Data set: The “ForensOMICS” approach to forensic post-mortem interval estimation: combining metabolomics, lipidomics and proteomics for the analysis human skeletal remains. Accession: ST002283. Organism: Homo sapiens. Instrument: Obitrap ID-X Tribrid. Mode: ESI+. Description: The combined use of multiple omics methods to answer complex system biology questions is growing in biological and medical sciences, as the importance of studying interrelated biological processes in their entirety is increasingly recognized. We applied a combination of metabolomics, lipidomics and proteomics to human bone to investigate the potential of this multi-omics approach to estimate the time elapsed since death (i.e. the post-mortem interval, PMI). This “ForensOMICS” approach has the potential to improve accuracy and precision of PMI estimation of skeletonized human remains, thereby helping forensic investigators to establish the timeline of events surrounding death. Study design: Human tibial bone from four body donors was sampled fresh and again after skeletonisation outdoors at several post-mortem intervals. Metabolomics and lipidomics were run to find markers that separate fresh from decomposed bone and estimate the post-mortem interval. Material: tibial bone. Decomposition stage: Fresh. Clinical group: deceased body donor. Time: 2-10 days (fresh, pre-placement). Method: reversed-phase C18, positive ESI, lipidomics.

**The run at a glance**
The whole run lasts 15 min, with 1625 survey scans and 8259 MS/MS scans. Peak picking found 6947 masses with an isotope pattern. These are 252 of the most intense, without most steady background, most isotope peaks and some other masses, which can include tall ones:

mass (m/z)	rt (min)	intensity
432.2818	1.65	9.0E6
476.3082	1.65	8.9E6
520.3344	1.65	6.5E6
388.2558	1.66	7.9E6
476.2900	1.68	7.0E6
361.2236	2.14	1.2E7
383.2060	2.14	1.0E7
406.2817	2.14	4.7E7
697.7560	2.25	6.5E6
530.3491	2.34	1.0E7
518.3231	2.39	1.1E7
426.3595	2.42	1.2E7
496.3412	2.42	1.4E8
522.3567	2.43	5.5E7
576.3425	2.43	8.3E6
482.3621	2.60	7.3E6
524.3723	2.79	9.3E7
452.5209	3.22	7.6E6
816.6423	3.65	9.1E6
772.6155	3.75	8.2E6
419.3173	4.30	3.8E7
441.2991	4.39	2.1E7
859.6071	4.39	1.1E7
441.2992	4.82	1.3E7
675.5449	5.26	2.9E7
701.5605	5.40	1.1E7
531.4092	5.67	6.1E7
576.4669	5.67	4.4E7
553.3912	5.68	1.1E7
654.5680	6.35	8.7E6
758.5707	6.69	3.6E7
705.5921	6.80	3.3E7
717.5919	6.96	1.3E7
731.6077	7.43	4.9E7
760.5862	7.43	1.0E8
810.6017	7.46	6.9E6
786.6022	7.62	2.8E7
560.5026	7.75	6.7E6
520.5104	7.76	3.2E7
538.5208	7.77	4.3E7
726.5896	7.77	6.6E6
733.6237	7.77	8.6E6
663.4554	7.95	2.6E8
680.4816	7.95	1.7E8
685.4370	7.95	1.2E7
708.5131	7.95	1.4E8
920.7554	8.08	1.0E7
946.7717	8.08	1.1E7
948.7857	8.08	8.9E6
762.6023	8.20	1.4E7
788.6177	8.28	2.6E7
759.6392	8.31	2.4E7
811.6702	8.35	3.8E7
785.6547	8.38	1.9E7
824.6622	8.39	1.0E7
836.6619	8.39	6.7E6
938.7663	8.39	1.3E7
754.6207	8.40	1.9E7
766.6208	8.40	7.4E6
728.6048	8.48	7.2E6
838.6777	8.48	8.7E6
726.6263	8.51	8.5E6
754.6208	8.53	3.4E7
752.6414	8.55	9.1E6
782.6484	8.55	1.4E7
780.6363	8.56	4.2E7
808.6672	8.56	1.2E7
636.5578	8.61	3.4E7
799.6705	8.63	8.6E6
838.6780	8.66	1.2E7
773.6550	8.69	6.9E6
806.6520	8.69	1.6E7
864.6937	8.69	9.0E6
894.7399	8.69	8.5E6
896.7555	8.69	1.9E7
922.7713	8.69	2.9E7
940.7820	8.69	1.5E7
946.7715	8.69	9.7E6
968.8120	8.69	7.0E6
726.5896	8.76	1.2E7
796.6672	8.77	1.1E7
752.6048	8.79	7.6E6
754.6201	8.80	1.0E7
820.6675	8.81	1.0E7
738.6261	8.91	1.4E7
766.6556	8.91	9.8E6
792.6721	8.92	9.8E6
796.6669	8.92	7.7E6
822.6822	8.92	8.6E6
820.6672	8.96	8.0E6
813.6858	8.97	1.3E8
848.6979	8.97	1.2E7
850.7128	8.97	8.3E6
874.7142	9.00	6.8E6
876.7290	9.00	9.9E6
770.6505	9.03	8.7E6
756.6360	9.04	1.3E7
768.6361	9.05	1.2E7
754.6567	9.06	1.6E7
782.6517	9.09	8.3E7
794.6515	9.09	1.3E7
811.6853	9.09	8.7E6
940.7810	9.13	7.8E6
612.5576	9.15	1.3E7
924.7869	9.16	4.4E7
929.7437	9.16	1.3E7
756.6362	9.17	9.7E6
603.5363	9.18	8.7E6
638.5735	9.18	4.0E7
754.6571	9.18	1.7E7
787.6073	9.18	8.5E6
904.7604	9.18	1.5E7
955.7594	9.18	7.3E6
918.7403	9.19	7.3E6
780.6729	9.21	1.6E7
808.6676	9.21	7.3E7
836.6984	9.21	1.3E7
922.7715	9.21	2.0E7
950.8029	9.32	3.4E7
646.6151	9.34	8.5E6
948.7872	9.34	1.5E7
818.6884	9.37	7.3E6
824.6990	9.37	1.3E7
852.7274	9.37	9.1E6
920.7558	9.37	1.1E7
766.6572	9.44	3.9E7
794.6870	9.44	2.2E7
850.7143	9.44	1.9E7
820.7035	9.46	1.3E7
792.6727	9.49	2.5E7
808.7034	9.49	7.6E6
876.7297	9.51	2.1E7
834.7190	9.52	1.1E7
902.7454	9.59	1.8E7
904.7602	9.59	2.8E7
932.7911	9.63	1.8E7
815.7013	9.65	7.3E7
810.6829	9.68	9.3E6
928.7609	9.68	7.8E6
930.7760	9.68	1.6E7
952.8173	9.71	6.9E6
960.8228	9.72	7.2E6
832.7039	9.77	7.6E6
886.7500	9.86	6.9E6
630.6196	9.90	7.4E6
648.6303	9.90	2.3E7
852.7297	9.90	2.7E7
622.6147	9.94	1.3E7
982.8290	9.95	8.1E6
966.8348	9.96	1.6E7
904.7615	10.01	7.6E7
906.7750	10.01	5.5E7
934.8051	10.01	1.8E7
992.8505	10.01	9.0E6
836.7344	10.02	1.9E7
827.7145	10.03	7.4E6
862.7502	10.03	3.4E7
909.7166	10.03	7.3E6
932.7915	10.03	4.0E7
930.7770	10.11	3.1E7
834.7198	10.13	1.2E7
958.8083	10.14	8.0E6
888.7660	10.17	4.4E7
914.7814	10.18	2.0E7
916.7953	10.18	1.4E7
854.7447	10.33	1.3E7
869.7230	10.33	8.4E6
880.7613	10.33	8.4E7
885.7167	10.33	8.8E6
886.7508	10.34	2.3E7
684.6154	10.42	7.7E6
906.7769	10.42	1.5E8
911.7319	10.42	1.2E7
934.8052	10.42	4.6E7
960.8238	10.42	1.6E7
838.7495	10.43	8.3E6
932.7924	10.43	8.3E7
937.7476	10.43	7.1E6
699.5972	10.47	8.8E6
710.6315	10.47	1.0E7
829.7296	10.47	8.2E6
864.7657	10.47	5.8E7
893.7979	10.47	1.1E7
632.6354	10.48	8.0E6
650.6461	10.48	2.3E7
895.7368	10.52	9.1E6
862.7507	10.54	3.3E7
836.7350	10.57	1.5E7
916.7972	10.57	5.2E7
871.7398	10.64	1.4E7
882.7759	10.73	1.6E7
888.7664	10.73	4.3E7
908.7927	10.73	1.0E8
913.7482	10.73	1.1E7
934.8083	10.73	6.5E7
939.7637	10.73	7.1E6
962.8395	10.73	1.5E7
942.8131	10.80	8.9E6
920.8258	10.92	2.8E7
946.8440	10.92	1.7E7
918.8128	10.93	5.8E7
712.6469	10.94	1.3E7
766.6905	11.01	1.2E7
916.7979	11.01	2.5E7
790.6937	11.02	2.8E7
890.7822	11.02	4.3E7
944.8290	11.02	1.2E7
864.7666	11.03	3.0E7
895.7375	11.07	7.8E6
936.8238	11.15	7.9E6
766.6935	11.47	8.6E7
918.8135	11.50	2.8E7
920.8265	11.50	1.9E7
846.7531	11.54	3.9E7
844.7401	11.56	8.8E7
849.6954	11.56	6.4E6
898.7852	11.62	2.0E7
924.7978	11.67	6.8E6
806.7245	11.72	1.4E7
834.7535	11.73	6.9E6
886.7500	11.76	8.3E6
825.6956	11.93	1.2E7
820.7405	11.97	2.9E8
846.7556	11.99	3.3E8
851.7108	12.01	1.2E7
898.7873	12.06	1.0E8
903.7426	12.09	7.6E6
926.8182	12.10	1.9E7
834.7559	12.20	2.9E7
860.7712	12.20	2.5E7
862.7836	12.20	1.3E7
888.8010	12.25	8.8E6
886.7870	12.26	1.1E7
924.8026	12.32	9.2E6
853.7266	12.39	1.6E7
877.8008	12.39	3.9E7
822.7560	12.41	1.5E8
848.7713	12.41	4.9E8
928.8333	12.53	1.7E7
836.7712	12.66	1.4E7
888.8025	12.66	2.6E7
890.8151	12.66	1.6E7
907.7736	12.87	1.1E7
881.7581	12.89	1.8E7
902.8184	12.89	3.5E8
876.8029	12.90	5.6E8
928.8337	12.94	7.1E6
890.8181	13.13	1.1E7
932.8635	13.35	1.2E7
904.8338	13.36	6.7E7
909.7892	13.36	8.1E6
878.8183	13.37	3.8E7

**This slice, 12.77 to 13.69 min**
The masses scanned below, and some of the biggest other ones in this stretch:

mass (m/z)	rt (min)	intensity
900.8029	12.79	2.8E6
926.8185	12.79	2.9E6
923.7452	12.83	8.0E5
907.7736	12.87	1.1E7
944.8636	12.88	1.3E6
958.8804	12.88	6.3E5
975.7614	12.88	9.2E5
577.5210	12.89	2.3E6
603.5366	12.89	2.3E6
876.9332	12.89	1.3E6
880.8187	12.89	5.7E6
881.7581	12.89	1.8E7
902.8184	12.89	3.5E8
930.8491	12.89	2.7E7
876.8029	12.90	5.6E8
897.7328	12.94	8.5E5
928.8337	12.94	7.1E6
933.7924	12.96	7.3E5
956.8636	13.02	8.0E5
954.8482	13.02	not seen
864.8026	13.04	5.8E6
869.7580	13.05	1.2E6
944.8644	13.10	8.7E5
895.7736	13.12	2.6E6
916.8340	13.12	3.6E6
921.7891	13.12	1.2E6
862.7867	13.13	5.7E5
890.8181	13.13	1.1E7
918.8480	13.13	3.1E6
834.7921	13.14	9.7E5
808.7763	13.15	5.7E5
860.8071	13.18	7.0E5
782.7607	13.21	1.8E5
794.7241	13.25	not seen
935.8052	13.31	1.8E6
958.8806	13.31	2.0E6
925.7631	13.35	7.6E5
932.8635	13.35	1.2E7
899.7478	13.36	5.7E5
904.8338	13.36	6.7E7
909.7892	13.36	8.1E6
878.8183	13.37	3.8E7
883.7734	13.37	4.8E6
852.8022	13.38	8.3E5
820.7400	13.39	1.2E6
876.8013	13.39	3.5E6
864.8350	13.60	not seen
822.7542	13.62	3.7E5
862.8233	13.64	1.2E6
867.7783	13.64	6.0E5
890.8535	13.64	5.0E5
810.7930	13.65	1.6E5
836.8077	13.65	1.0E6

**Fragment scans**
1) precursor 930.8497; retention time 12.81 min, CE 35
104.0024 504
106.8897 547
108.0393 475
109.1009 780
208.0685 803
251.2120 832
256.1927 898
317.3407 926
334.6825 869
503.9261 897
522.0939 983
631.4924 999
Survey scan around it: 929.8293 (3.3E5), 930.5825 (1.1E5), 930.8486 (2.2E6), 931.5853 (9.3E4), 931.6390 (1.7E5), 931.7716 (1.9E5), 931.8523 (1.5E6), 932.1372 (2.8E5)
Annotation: Tentative composition C59H112NO6+. Some main peaks are unassigned, so the spectrum may be mixed.

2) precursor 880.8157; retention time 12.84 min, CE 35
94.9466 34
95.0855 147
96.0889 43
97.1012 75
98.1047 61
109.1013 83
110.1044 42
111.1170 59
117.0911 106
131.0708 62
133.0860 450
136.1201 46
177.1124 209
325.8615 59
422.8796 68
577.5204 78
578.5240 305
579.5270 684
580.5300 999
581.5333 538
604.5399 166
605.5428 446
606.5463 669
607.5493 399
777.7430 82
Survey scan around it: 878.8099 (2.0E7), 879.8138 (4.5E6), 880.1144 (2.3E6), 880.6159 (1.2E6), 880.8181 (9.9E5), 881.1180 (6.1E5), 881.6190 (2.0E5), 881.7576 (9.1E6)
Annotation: Low-mass fragments fit 131.0708 C6H11O3+, 117.0911 C6H13O2+, 109.1013 C8H13+, 97.1012 C7H13+, 95.0855 C7H11+. The spectrum may be mixed.

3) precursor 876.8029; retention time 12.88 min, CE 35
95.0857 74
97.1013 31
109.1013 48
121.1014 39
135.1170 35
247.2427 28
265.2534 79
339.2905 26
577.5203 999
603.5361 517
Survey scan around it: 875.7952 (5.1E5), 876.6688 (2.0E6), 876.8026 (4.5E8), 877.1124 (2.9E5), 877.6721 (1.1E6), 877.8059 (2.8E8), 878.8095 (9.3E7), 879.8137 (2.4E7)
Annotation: Fragment formulas: 603.5361 C39H71O4+, 577.5203 C37H69O4+, 265.2534 C18H33O+, 95.0857 C7H11+. Lipid: TG 52:2 (C55H102O6, [M+NH4]+).

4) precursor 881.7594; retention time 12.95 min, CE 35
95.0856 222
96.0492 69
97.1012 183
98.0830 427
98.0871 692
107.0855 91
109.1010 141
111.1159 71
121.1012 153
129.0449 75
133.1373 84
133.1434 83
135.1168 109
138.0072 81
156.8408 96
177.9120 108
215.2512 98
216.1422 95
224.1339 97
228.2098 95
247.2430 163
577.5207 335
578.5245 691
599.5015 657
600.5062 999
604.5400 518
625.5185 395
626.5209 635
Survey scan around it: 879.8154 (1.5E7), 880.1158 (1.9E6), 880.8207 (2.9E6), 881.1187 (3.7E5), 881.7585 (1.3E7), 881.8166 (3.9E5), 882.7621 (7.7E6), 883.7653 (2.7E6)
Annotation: Appears at about the same time as scan 3, and the two masses fit one molecule, C55H102O6, as [M+NH4]+ there and [M+Na]+ here. That would make the ion C55H102NaO6+.

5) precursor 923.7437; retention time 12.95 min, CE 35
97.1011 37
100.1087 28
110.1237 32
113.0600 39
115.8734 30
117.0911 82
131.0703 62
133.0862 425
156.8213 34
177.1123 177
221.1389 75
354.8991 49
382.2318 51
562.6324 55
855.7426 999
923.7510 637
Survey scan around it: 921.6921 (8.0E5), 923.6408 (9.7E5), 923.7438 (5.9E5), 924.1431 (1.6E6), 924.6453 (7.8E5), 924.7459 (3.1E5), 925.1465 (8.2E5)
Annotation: Tentative composition C57H104KO6+. The spectrum may be mixed.

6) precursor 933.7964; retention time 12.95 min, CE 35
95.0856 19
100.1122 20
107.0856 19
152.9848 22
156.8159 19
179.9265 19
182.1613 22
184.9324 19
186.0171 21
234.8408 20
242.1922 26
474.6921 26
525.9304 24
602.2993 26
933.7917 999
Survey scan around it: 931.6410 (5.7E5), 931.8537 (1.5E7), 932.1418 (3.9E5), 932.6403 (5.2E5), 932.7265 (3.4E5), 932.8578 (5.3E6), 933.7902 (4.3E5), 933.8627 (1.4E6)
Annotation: Tentative composition C61H105O6+. A better scan would help confirm this. The spectrum may be mixed.

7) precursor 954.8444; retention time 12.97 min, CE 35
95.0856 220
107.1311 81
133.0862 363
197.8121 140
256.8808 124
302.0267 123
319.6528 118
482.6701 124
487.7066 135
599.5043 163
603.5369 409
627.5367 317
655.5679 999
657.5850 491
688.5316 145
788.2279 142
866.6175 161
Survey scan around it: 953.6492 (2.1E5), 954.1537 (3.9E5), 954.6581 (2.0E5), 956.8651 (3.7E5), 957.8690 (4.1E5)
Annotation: Tentative composition C61H110NO6+.

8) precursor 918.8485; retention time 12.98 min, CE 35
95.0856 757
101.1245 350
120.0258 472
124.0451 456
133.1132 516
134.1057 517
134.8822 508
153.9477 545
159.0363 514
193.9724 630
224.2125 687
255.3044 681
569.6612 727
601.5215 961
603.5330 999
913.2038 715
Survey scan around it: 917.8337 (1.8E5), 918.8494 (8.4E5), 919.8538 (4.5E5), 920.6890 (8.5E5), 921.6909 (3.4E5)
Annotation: Fragments: 603.5330 C39H71O4+, 255.3044 C18H39+, 95.0856 C7H11+. Tentative composition C58H112NO6+.

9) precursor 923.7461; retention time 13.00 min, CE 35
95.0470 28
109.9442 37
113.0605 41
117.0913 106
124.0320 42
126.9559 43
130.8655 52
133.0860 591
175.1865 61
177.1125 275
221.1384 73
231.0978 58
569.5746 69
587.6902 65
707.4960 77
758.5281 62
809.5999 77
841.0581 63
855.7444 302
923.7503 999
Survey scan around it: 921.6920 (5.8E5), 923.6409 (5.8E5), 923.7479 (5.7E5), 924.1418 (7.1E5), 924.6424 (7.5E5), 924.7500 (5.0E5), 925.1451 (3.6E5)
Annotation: Tentative composition C57H104KO6+. The spectrum may be mixed.

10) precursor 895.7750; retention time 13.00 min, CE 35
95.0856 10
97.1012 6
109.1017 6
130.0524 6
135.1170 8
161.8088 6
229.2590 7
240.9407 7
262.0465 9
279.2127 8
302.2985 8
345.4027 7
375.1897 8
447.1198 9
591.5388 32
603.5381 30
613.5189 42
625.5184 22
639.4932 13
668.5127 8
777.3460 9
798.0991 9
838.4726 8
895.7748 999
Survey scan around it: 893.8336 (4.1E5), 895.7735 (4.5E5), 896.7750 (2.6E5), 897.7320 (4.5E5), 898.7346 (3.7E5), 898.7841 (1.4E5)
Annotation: Composition C56H104NaO6+; not identified further. A better scan would help confirm this.

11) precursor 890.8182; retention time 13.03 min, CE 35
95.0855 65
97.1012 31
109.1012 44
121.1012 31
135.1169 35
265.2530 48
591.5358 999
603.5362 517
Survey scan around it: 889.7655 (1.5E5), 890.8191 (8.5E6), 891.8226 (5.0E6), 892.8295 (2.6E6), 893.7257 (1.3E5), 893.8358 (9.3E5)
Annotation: Assigned product ions: 603.5362 C39H71O4+, 591.5358 C38H71O4+, 265.2530 C18H33O+, 109.1012 C8H13+, 95.0855 C7H11+. [M+NH4]+ of TG 53:2, C56H104O6 (rule-based lipid annotation).

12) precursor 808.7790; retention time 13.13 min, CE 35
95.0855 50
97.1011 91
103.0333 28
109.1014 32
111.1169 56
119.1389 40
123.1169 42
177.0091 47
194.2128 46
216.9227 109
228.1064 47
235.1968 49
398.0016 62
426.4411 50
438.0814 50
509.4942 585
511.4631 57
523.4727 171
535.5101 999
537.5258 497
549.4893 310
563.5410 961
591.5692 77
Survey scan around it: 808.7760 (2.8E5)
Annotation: Ion C51H102NO5+, likely [M+NH4]+ of C51H98O5; structure open. Estimated probability 0.96. Class: Glycerolipids.

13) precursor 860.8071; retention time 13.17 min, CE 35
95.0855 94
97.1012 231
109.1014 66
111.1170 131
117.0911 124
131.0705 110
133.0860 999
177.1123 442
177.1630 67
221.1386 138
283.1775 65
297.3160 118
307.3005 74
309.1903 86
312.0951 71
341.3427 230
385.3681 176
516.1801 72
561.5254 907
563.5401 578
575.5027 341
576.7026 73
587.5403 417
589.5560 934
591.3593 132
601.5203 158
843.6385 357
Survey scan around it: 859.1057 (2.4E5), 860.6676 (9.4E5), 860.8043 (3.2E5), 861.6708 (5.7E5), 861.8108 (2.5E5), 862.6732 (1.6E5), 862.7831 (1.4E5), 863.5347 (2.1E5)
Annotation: Tentative composition C55H106NO5+.

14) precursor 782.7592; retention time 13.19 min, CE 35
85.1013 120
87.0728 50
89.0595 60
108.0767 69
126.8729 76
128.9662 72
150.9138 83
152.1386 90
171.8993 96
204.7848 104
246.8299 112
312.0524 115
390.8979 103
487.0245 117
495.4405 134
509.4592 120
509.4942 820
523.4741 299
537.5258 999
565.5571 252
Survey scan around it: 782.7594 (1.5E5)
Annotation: Tentative composition C49H100NO5+.

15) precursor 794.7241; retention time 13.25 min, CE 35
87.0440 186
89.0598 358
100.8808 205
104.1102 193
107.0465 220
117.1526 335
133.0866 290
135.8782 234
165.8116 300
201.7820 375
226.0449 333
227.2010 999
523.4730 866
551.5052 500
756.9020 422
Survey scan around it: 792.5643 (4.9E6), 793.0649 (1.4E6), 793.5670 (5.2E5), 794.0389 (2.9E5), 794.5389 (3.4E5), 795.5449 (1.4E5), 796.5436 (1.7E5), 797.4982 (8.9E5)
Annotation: Fragment formulas: 551.5052 C35H67O4+, 523.4730 C33H63O4+, 227.2010 C14H27O2+. Ion C49H96NO6+, likely [M+NH4]+ of C49H92O6; structure open. Estimated probability 0.86.

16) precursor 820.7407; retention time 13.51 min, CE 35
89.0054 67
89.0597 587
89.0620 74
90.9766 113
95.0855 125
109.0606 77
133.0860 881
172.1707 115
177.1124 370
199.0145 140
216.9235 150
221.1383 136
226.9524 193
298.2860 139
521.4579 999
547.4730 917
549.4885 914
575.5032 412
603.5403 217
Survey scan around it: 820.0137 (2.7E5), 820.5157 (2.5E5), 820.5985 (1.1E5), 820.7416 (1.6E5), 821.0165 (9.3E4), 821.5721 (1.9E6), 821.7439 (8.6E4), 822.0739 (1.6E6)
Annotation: Fragment formulas: 575.5032 C37H67O4+, 549.4885 C35H65O4+, 547.4730 C35H63O4+, 521.4579 C33H61O4+, 95.0855 C7H11+. Ion C51H98NO6+, likely [M+NH4]+ of C51H94O6; structure open. Estimated probability 0.97. Class: Glycerolipids.

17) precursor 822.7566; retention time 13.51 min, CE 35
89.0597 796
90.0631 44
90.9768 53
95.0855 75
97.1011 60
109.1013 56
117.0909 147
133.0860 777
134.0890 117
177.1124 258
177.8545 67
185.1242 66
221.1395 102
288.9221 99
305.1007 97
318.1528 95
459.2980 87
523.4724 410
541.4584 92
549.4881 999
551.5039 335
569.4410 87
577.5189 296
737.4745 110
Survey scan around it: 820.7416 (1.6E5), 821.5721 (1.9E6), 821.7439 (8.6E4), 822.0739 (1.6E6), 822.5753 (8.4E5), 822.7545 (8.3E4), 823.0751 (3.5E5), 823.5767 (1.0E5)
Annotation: Assigned product ions: 577.5189 C37H69O4+, 551.5039 C35H67O4+, 549.4881 C35H65O4+, 523.4724 C33H63O4+, 117.0909 C6H13O2+, 95.0855 C7H11+. Tentative composition C51H100NO6+.

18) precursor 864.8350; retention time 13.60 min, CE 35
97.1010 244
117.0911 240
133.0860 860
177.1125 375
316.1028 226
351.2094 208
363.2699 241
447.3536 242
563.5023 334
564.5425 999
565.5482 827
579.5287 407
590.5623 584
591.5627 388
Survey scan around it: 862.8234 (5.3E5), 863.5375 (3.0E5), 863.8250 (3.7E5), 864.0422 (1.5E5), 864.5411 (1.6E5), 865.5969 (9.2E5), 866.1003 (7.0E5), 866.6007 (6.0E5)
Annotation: Tentative composition C55H108NO5+. What was isolated is the M+2 isotope of that ion.

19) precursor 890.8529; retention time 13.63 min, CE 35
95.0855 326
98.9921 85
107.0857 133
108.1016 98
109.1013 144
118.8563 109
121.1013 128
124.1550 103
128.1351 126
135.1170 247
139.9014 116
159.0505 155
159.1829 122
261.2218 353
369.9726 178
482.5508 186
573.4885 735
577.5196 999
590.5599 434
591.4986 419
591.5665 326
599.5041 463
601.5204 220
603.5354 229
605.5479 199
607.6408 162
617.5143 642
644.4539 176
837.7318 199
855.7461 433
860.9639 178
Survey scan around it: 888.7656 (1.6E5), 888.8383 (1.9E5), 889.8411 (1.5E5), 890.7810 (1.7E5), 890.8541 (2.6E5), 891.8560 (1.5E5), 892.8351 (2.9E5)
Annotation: Tentative composition C57H112NO5+.

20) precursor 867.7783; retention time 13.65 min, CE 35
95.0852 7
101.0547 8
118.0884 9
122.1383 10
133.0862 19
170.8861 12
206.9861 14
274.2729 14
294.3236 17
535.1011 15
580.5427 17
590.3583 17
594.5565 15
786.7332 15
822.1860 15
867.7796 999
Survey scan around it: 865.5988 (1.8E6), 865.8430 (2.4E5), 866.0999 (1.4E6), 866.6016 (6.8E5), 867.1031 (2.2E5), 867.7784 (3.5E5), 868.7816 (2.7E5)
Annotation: Composition C55H104NaO5+; not identified further. Another ion of the same compound would help confirm this.

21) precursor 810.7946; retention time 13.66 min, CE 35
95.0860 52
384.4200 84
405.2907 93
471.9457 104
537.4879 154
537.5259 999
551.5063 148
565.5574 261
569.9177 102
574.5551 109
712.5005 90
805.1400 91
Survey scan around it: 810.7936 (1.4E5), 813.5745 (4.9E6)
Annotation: Tentative composition C51H104NO5+.

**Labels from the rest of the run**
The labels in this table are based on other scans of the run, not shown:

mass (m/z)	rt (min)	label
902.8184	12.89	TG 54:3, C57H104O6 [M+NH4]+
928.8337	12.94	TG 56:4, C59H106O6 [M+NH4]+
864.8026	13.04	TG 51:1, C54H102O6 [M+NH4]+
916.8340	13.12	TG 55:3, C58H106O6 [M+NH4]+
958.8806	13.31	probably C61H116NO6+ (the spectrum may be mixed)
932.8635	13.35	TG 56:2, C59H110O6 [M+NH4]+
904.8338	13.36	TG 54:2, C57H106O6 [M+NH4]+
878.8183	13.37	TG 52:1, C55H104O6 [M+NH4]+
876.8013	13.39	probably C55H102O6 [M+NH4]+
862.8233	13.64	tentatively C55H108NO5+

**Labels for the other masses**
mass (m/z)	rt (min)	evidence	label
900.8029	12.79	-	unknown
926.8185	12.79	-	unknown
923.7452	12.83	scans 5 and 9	tentatively C57H104KO6+ (the spectrum may be mixed)
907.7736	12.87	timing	probably [M+Na]+ of the molecule that gives 902.8184 (TG 54:3)
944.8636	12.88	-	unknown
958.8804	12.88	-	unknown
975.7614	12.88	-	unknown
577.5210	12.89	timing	probably an in-source fragment of the molecule that gives 876.8029 (TG 52:2)
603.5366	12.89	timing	probably an in-source fragment of the molecule that gives 876.8029 (TG 52:2)
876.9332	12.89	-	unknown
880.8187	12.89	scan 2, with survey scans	probably an isotope peak of 876.8029
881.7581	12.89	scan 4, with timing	probably [M+Na]+ of the molecule that gives 876.8029 (TG 52:2)
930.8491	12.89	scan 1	tentatively C59H112NO6+ (the spectrum may be mixed)
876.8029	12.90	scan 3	TG 52:2, C55H102O6 [M+NH4]+
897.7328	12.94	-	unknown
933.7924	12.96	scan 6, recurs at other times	tentatively C61H105O6+ (the spectrum may be mixed) (perhaps background, or a peak's tail)
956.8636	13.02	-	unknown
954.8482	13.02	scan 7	perhaps an isotope peak of C61H110NO6+ (not in the survey scan, so doubtful)
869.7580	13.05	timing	probably [M+Na]+ of the molecule that gives 864.8026 (TG 51:1)
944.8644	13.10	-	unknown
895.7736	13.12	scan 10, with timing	probably [M+Na]+ of the molecule that gives 890.8181 (TG 53:2)
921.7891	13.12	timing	probably [M+Na]+ of the molecule that gives 916.8340 (TG 55:3)
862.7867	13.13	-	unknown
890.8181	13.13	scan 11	TG 53:2, C56H104O6 [M+NH4]+
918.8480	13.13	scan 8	tentatively C58H112NO6+
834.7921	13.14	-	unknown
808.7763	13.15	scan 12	probably C51H98O5 [M+NH4]+
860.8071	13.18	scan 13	tentatively C55H106NO5+
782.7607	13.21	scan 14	tentatively C49H100NO5+
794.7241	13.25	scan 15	probably C49H92O6 [M+NH4]+ (not in the survey scan, so doubtful)
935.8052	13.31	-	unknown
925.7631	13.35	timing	probably [M+K]+ of the molecule that gives 904.8338 (TG 54:2)
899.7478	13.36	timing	probably [M+K]+ of the molecule that gives 878.8183 (TG 52:1)
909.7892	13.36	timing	probably [M+Na]+ of the molecule that gives 904.8338 (TG 54:2)
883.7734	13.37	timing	probably [M+Na]+ of the molecule that gives 878.8183 (TG 52:1)
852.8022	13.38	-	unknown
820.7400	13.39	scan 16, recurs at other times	probably C51H94O6 [M+NH4]+ (perhaps background, or a peak's tail)
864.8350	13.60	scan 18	perhaps an isotope peak of C55H108NO5+ (not in the survey scan, so doubtful)
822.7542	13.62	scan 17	tentatively C51H100NO6+
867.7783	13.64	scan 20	probably C55H104NaO5+
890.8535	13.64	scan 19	tentatively C57H112NO5+
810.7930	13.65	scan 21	tentatively C51H104NO5+
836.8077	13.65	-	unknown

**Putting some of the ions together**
- At 12.89 min, 2 masses probably come from one molecule, TG 54:3 (C57H104O6): 902.8184 [M+NH4]+ and 907.7736 [M+Na]+.
- At 12.90 min, 4 masses probably come from one molecule, TG 52:2 (C55H102O6): 876.8029 [M+NH4]+, 881.7581 [M+Na]+, 577.5210 fragment and 603.5366 fragment.
- At 13.04 min, 2 masses probably come from one molecule, TG 51:1 (C54H102O6): 864.8026 [M+NH4]+ and 869.7580 [M+Na]+.
- At 13.12 min, 2 masses probably come from one molecule, TG 55:3 (C58H106O6): 916.8340 [M+NH4]+ and 921.7891 [M+Na]+.
- At 13.13 min, 2 masses probably come from one molecule, TG 53:2 (C56H104O6): 890.8181 [M+NH4]+ and 895.7736 [M+Na]+.
- At 13.36 min, 3 masses probably come from one molecule, TG 54:2 (C57H106O6): 904.8338 [M+NH4]+, 909.7892 [M+Na]+ and 925.7631 [M+K]+.
- At 13.37 min, 3 masses probably come from one molecule, TG 52:1 (C55H104O6): 878.8183 [M+NH4]+, 883.7734 [M+Na]+ and 899.7478 [M+K]+.